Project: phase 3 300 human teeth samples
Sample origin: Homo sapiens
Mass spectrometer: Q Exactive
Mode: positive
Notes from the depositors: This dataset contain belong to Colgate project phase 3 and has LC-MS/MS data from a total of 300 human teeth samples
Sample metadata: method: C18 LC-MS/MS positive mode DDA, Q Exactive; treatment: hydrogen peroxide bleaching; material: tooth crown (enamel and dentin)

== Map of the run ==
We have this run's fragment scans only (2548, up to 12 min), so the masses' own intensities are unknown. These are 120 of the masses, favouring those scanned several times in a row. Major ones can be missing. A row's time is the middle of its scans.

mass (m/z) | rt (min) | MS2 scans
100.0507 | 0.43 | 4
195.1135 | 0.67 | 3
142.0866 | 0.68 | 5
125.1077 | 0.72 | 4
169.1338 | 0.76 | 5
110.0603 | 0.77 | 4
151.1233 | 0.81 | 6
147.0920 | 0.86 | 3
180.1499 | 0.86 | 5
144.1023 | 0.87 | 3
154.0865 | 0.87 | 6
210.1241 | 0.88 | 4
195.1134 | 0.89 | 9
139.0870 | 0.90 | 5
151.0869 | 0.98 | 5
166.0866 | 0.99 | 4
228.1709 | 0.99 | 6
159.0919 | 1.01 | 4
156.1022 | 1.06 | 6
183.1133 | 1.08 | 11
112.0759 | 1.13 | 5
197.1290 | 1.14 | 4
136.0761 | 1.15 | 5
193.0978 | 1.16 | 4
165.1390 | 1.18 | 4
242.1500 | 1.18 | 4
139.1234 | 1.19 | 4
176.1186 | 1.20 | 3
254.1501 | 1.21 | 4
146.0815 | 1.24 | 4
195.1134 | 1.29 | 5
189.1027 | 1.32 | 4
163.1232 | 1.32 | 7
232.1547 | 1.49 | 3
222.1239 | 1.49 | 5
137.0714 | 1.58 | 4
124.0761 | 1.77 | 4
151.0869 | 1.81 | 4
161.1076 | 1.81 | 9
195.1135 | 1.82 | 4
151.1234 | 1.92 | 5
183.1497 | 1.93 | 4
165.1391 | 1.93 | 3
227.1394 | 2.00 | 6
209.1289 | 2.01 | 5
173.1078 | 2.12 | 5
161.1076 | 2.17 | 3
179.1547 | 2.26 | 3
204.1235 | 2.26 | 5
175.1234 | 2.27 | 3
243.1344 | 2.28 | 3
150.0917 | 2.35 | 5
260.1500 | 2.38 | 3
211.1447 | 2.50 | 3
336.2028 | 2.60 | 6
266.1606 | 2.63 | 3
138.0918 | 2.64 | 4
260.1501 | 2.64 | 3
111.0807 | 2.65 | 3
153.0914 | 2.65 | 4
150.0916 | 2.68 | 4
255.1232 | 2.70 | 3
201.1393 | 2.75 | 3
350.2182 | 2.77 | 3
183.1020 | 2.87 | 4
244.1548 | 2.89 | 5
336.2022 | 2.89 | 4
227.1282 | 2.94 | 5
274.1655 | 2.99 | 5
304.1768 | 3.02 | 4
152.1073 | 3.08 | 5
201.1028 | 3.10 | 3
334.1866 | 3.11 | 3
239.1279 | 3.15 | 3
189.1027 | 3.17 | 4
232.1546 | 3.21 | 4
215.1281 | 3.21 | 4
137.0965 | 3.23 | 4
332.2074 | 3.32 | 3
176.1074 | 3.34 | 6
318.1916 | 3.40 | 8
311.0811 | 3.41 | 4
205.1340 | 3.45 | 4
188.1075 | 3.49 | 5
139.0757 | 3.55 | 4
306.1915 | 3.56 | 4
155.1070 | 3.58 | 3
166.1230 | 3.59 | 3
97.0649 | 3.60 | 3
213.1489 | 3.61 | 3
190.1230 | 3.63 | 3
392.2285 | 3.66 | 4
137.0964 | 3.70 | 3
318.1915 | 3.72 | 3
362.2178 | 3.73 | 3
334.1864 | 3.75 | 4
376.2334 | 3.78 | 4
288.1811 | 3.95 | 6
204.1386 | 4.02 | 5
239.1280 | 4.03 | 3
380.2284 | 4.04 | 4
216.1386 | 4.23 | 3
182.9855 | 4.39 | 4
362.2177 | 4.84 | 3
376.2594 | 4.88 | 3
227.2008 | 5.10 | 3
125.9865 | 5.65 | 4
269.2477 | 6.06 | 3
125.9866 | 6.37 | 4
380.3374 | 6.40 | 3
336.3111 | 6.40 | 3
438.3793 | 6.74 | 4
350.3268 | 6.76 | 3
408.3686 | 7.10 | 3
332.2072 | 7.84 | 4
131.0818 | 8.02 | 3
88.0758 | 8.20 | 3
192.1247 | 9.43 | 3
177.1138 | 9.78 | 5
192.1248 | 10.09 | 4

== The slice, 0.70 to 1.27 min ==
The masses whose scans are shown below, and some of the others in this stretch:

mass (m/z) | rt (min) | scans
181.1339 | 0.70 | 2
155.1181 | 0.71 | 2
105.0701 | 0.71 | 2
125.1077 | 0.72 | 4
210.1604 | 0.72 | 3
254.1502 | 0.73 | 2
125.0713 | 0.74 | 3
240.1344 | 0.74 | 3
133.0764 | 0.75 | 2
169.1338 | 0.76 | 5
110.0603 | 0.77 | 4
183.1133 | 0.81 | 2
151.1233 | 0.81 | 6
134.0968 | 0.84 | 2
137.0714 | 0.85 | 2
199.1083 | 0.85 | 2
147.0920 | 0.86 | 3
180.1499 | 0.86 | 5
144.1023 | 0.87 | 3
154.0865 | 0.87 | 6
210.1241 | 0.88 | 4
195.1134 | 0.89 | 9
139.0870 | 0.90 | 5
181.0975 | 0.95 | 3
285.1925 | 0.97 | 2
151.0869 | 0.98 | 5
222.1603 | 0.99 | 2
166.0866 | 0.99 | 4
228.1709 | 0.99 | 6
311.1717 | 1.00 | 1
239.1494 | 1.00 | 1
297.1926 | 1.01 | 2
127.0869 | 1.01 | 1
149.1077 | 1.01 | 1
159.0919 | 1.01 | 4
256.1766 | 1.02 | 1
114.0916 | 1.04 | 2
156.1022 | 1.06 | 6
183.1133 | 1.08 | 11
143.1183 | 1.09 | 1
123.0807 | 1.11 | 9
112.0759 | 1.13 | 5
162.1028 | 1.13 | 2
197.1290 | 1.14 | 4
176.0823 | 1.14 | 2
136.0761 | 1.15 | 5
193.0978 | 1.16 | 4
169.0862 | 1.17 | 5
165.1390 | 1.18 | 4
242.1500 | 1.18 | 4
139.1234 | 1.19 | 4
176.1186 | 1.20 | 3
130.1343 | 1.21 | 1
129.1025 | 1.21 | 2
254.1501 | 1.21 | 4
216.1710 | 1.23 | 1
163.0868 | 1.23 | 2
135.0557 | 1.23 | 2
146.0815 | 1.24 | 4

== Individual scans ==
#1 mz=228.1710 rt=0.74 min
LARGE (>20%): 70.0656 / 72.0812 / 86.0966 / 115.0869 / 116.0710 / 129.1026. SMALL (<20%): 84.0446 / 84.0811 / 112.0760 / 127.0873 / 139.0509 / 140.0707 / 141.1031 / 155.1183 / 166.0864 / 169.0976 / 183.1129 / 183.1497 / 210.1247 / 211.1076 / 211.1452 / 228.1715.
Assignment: Ion formula probably C11H22N3O2+. Estimated probability 0.87.
Peak assignments:
- m/z 70.0656 C4H8N+
- m/z 72.0812 C4H10N+
- m/z 84.0446 C4H6NO+
- m/z 86.0966 C5H12N+
- m/z 112.0760 C6H10NO+
- m/z 115.0869 C5H11N2O+
- m/z 116.0710 C5H10NO2+
- m/z 129.1026 C6H13N2O+
- m/z 140.0707 C7H10NO2+
- m/z 141.1031 C7H13N2O+
- m/z 169.0976 C8H13N2O2+
- m/z 183.1129 C9H15N2O2+
- m/z 183.1497 C10H19N2O+
- m/z 228.1715 C11H22N3O2+ (precursor)

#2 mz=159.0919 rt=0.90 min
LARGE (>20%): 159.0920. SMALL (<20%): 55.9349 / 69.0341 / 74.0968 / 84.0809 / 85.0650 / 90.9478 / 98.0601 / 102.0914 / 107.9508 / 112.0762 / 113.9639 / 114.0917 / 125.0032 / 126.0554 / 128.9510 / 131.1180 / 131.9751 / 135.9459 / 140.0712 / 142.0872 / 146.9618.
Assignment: Ion formula probably C10H11N2+. This scan alone may not settle the call.

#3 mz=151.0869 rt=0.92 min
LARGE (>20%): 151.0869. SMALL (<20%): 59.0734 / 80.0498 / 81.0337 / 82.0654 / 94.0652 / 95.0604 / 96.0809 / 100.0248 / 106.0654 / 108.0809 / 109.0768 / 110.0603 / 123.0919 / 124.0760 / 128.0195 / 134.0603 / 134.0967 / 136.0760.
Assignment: C8H11N2O+; most likely C8H10N2O as [M+H]+. No structure assigned. Estimated probability 0.85.
Peak assignments:
- m/z 80.0498 C5H6N+
- m/z 81.0337 C5H5O+
- m/z 82.0654 C5H8N+
- m/z 94.0652 C6H8N+
- m/z 95.0604 C5H7N2+
- m/z 96.0809 C6H10N+
- m/z 106.0654 C7H8N+
- m/z 108.0809 C7H10N+
- m/z 109.0768 C6H9N2+
- m/z 110.0603 C6H8NO+
- m/z 123.0919 C7H11N2+
- m/z 124.0760 C7H10NO+
- m/z 134.0603 C8H8NO+
- m/z 151.0869 C8H11N2O+ (precursor)

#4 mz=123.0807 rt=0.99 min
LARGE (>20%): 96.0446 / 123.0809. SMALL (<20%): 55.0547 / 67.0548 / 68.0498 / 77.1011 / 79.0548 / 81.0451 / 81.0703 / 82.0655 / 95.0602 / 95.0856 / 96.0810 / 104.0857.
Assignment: The ion is C8H11O+. This scan alone may not settle the call.

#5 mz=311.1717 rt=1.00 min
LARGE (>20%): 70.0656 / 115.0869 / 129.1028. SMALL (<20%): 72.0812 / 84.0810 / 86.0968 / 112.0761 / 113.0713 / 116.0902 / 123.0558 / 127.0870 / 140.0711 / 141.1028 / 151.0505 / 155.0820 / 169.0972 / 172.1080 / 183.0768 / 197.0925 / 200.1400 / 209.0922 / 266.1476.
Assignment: C14H23N4O4+; most likely C14H22N4O4 as [M+H]+. No structure assigned. Estimated probability 0.97.
Peak assignments:
- m/z 70.0656 C4H8N+
- m/z 72.0812 C4H10N+
- m/z 84.0810 C5H10N+
- m/z 86.0968 C5H12N+
- m/z 112.0761 C6H10NO+
- m/z 113.0713 C5H9N2O+
- m/z 115.0869 C5H11N2O+
- m/z 123.0558 C6H7N2O+
- m/z 127.0870 C6H11N2O+
- m/z 129.1028 C6H13N2O+
- m/z 140.0711 C7H10NO2+
- m/z 141.1028 C7H13N2O+
- m/z 151.0505 C7H7N2O2+
- m/z 155.0820 C7H11N2O2+
- m/z 169.0972 C8H13N2O2+
- m/z 172.1080 C7H14N3O2+
- m/z 209.0922 C10H13N2O3+

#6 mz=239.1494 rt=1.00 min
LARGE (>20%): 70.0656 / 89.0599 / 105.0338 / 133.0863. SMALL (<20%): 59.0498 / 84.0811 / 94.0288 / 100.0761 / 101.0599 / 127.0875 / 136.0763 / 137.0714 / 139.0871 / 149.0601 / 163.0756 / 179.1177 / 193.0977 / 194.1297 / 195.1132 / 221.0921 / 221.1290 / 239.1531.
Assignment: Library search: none. No formula scored well. By mass alone: 139.0871 C7H11N2O+, 137.0714 C7H9N2O+, 136.0763 C8H10NO+, 133.0863 C6H13O3+, 127.0875 C6H11N2O+, 100.0761 C5H10NO+, 94.0288 C5H4NO+, 89.0599 C4H9O2+, 84.0811 C5H10N+, 70.0656 C4H8N+, 59.0498 C3H7O+. Often a marker: 133.0863 (polyethylene glycol unit), 89.0599 (polyethylene glycol unit), 70.0656 (proline immonium); isomers are possible.

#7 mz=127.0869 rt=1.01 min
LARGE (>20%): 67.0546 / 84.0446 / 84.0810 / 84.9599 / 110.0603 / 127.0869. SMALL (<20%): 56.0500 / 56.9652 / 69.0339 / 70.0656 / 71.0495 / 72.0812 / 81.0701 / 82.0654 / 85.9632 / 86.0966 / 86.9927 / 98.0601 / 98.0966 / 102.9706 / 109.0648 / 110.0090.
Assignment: C6H11N2O+; most likely C6H10N2O as [M+H]+. No structure assigned. Estimated probability 0.78.
Peak assignments:
- m/z 56.0500 C3H6N+
- m/z 67.0546 C5H7+
- m/z 69.0339 C4H5O+
- m/z 70.0656 C4H8N+
- m/z 71.0495 C4H7O+
- m/z 72.0812 C4H10N+
- m/z 82.0654 C5H8N+
- m/z 84.0446 C4H6NO+
- m/z 84.0810 C5H10N+
- m/z 98.0601 C5H8NO+
- m/z 110.0603 C6H8NO+
- m/z 127.0869 C6H11N2O+ (precursor)

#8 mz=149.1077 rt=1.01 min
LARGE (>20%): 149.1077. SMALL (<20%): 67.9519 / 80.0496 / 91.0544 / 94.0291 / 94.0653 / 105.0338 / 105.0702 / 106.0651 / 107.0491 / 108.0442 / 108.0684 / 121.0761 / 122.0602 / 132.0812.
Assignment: Ion formula probably C9H13N2+.

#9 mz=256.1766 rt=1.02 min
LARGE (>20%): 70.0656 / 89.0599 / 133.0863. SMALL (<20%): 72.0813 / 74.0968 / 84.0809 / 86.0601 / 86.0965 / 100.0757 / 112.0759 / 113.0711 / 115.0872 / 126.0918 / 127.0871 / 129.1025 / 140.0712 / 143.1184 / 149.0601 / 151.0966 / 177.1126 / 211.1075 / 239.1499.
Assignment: The ion is C10H26NO6+. Estimated probability 0.99.
Peak assignments:
- m/z 89.0599 C4H9O2+
- m/z 133.0863 C6H13O3+
- m/z 151.0966 C6H15O4+
- m/z 177.1126 C8H17O4+
- m/z 239.1499 C10H23O6+

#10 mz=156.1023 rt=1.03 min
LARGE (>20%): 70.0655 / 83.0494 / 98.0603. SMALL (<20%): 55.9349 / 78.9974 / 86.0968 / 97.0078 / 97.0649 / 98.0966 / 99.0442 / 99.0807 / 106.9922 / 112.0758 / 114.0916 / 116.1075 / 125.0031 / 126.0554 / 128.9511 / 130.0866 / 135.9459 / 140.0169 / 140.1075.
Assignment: C8H14NO2+; most likely C8H13NO2 as [M+H]+. No structure assigned. Estimated probability 0.85.
Peak assignments:
- m/z 70.0655 C4H8N+
- m/z 83.0494 C5H7O+
- m/z 86.0968 C5H12N+
- m/z 97.0649 C6H9O+
- m/z 98.0603 C5H8NO+
- m/z 98.0966 C6H12N+
- m/z 99.0442 C5H7O2+
- m/z 99.0807 C6H11O+
- m/z 112.0758 C6H10NO+
- m/z 114.0916 C6H12NO+
- m/z 126.0554 C6H8NO2+
- m/z 130.0866 C6H12NO2+

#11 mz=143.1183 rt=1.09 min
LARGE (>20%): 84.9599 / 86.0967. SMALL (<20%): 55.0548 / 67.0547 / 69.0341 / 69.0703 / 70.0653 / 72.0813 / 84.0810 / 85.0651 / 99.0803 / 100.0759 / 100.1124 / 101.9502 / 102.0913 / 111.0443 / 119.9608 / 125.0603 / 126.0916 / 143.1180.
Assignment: The ion is C7H15N2O+. Possibly formed in the source. Estimated probability 0.96.
Peak assignments:
- m/z 84.0810 C5H10N+
- m/z 85.0651 C5H9O+
- m/z 86.0967 C5H12N+
- m/z 126.0916 C7H12NO+
- m/z 143.1180 C7H15N2O+ (precursor)

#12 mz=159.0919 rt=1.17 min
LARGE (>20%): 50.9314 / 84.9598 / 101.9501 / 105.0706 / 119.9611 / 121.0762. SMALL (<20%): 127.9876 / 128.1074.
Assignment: Ion formula probably C10H11N2+. Much of the strong signal is not assigned to this ion.

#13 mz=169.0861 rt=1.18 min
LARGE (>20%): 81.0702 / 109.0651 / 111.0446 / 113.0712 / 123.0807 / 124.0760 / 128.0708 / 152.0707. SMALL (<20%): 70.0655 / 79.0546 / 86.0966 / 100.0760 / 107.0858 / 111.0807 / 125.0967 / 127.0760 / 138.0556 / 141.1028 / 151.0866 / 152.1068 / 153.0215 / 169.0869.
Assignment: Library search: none. No formula scored well. Neutral losses: C2H2O to 127.0760, CH2O2 to 123.0807, C2H4O2 to 109.0651. By mass alone: 138.0556 C7H8NO2+, 128.0708 C6H10NO2+, 127.0760 C7H11O2+, 125.0967 C8H13O+, 124.0760 C7H10NO+, 123.0807 C8H11O+, 113.0712 C5H9N2O+, 111.0807 C7H11O+, 111.0446 C6H7O2+, 109.0651 C7H9O+, 107.0858 C8H11+, 100.0760 C5H10NO+, 81.0702 C6H9+, 79.0546 C6H7+.

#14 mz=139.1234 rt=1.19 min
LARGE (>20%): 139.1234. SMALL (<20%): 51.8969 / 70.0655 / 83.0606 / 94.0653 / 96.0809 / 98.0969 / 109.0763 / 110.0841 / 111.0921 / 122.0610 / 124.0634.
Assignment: C8H15N2+; most likely C8H14N2 as [M+H]+. No structure assigned. Estimated probability 0.73.
Peak assignments:
- m/z 70.0655 C4H8N+
- m/z 83.0606 C4H7N2+
- m/z 94.0653 C6H8N+
- m/z 96.0809 C6H10N+
- m/z 98.0969 C6H12N+
- m/z 109.0763 C6H9N2+
- m/z 111.0921 C6H11N2+
- m/z 139.1234 C8H15N2+ (precursor)
Structure candidates, most likely first:
- C4mim, CCCCn1cc[n+](C)c1 as [M]+ 0.15
- 5-(2-methylbutyl)-1H-imidazole, CCC(C)Cc1cnc[nH]1 as [M+H]+ 0.04
- none of these 0.81

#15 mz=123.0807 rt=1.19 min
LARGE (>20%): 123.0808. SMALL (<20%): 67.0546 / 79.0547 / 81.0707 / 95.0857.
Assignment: C8H11O+; most likely C8H10O as [M+H]+. No structure assigned. Estimated probability 0.70.
Peak assignments:
- m/z 67.0546 C5H7+
- m/z 79.0547 C6H7+
- m/z 81.0707 C6H9+
- m/z 95.0857 C7H11+
- m/z 123.0808 C8H11O+ (precursor)

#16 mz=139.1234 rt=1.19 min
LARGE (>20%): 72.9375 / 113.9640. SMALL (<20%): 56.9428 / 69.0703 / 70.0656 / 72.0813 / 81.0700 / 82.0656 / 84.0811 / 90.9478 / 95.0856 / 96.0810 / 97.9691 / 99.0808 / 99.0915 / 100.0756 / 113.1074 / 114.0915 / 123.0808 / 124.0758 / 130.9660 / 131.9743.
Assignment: The ion is C8H15N2+. This scan alone may not settle the call. Much of the strong signal is not assigned to this ion.

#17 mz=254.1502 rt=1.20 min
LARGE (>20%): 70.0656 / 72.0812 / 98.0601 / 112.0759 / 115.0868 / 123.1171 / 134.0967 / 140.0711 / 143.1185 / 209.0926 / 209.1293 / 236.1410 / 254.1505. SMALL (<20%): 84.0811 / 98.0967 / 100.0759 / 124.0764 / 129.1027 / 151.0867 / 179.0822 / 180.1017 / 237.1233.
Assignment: C12H20N3O3+; most likely C12H19N3O3 as [M+H]+. No structure assigned. Estimated probability 0.86.
Peak assignments:
- m/z 70.0656 C4H8N+
- m/z 72.0812 C4H10N+
- m/z 84.0811 C5H10N+
- m/z 98.0601 C5H8NO+
- m/z 98.0967 C6H12N+
- m/z 100.0759 C5H10NO+
- m/z 112.0759 C6H10NO+
- m/z 115.0868 C5H11N2O+
- m/z 123.1171 C9H15+
- m/z 124.0764 C7H10NO+
- m/z 129.1027 C6H13N2O+
- m/z 134.0967 C9H12N+
- m/z 140.0711 C7H10NO2+
- m/z 143.1185 C7H15N2O+
- m/z 151.0867 C8H11N2O+
- m/z 179.0822 C9H11N2O2+
- m/z 180.1017 C10H14NO2+
- m/z 209.0926 C10H13N2O3+
- m/z 209.1293 C11H17N2O2+
- m/z 237.1233 C12H17N2O3+
- m/z 254.1505 C12H20N3O3+ (precursor)

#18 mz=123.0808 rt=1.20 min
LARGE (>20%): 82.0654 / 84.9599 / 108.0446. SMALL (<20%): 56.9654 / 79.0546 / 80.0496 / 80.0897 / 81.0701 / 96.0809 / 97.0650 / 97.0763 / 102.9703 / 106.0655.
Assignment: Ion formula probably C8H11O+. This scan alone may not settle the call. Much of the strong signal is not assigned to this ion.

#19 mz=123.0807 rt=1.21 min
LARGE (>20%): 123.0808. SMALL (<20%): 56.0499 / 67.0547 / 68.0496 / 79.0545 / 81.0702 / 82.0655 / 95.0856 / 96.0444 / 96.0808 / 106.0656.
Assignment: C8H11O+; most likely C8H10O as [M+H]+. No structure assigned.

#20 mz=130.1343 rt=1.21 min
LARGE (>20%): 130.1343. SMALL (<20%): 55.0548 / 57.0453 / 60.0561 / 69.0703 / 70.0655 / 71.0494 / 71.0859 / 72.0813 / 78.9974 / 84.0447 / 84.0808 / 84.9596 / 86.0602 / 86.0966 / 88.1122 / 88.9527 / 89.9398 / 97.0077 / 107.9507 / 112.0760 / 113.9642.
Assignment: C6H16N3+; most likely C6H15N3 as [M+H]+. No structure assigned. Estimated probability 0.91.
Peak assignments:
- m/z 55.0548 C4H7+
- m/z 57.0453 C2H5N2+
- m/z 69.0703 C5H9+
- m/z 70.0655 C4H8N+
- m/z 71.0859 C5H11+
- m/z 72.0813 C4H10N+
- m/z 84.0808 C5H10N+
- m/z 86.0966 C5H12N+
- m/z 88.1122 C5H14N+
- m/z 130.1343 C6H16N3+ (precursor)

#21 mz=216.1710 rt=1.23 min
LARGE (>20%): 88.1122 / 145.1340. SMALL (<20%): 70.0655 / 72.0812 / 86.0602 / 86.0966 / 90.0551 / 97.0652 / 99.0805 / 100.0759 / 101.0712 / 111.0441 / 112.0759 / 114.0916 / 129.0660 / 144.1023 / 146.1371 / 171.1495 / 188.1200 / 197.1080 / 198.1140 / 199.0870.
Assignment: C10H22N3O2+; most likely C10H21N3O2 as [M+H]+. No structure assigned. Estimated probability 0.98. Likely class: Carboxylic acids and derivatives.
Peak assignments:
- m/z 72.0812 C4H10N+
- m/z 86.0602 C4H8NO+
- m/z 86.0966 C5H12N+
- m/z 88.1122 C5H14N+
- m/z 90.0551 C3H8NO2+
- m/z 100.0759 C5H10NO+
- m/z 101.0712 C4H9N2O+
- m/z 112.0759 C6H10NO+
- m/z 114.0916 C6H12NO+
- m/z 144.1023 C7H14NO2+
- m/z 145.1340 C7H17N2O+
- m/z 171.1495 C9H19N2O+

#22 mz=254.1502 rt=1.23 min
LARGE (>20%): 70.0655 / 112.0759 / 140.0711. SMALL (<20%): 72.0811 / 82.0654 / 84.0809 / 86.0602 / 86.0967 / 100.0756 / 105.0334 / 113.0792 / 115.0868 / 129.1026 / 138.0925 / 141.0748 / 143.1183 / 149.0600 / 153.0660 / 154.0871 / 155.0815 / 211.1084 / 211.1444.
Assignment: C12H20N3O3+; most likely C12H19N3O3 as [M+H]+. No structure assigned. This scan alone may not settle the call. Estimated probability 0.79.
Peak assignments:
- m/z 70.0655 C4H8N+
- m/z 72.0811 C4H10N+
- m/z 86.0967 C5H12N+
- m/z 112.0759 C6H10NO+
- m/z 115.0868 C5H11N2O+
- m/z 140.0711 C7H10NO2+
- m/z 149.0600 C9H9O2+
- m/z 153.0660 C7H9N2O2+
- m/z 211.1084 C10H15N2O3+
- m/z 211.1444 C11H19N2O2+

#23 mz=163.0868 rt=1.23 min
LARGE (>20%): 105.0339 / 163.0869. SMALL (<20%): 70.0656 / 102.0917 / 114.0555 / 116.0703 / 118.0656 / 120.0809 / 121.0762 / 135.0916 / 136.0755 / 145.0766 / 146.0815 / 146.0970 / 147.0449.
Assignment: C9H11N2O+; most likely C9H10N2O as [M+H]+. No structure assigned.

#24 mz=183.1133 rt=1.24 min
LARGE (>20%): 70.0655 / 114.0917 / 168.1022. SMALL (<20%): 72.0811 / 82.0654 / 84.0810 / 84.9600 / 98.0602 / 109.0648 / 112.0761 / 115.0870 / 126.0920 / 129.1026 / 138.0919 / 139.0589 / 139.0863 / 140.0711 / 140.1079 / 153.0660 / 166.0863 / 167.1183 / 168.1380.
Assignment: Ion formula probably C9H15N2O2+. Estimated probability 0.65.
Peak assignments:
- m/z 70.0655 C4H8N+
- m/z 72.0811 C4H10N+
- m/z 82.0654 C5H8N+
- m/z 84.0810 C5H10N+
- m/z 98.0602 C5H8NO+
- m/z 109.0648 C7H9O+
- m/z 112.0761 C6H10NO+
- m/z 114.0917 C6H12NO+
- m/z 115.0870 C5H11N2O+
- m/z 126.0920 C7H12NO+
- m/z 129.1026 C6H13N2O+
- m/z 138.0919 C8H12NO+
- m/z 139.0863 C7H11N2O+
- m/z 140.0711 C7H10NO2+
- m/z 140.1079 C8H14NO+
- m/z 153.0660 C7H9N2O2+
- m/z 166.0863 C9H12NO2+

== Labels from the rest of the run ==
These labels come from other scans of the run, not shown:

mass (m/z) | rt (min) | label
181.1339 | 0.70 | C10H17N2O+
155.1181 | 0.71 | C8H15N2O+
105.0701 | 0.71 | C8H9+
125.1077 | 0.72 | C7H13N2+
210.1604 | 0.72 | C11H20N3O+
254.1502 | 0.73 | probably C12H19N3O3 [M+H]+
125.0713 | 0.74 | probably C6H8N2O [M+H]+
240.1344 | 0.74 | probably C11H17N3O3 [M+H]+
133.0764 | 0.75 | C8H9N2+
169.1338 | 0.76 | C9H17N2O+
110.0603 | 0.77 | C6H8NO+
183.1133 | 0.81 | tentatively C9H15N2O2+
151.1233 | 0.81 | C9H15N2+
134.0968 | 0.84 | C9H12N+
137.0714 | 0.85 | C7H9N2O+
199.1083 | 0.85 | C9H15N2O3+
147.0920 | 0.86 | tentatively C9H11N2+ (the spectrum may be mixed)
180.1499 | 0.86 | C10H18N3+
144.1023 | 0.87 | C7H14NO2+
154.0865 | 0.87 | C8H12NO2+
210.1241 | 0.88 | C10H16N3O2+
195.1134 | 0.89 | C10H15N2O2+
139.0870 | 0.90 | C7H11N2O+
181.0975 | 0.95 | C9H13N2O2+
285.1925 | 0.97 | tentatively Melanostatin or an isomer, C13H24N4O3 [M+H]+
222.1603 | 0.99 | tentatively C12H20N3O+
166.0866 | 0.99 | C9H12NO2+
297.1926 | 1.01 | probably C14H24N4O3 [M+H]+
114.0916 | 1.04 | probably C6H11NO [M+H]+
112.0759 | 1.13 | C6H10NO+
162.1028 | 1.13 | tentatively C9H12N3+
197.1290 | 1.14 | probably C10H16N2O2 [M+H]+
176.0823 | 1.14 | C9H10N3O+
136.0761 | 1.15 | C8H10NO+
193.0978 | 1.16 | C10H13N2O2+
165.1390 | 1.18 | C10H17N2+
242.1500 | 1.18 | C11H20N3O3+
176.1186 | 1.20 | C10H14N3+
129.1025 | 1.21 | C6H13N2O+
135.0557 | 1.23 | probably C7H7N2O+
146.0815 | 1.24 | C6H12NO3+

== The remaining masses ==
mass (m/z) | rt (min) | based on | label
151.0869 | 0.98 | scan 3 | probably C8H10N2O [M+H]+
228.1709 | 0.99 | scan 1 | tentatively C11H22N3O2+
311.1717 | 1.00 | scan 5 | probably C14H22N4O4 [M+H]+
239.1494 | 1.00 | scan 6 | unknown
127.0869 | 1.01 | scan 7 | probably C6H10N2O [M+H]+
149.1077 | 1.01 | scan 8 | tentatively C9H13N2+
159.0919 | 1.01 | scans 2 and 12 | tentatively C10H11N2+
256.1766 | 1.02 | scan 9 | C10H26NO6+
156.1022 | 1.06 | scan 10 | probably C8H13NO2 [M+H]+
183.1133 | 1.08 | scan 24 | tentatively C9H15N2O2+
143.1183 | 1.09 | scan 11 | C7H15N2O+
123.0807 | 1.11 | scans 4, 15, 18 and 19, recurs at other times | probably C8H10O [M+H]+ (perhaps background, or a peak's tail)
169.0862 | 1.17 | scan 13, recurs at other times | unknown (perhaps background, or a peak's tail)
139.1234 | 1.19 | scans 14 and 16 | probably C8H14N2 [M+H]+
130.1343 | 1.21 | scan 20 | probably C6H15N3 [M+H]+
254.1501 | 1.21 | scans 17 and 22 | probably C12H19N3O3 [M+H]+
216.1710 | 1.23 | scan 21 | probably C10H21N3O2 [M+H]+
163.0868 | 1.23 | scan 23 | probably C9H10N2O [M+H]+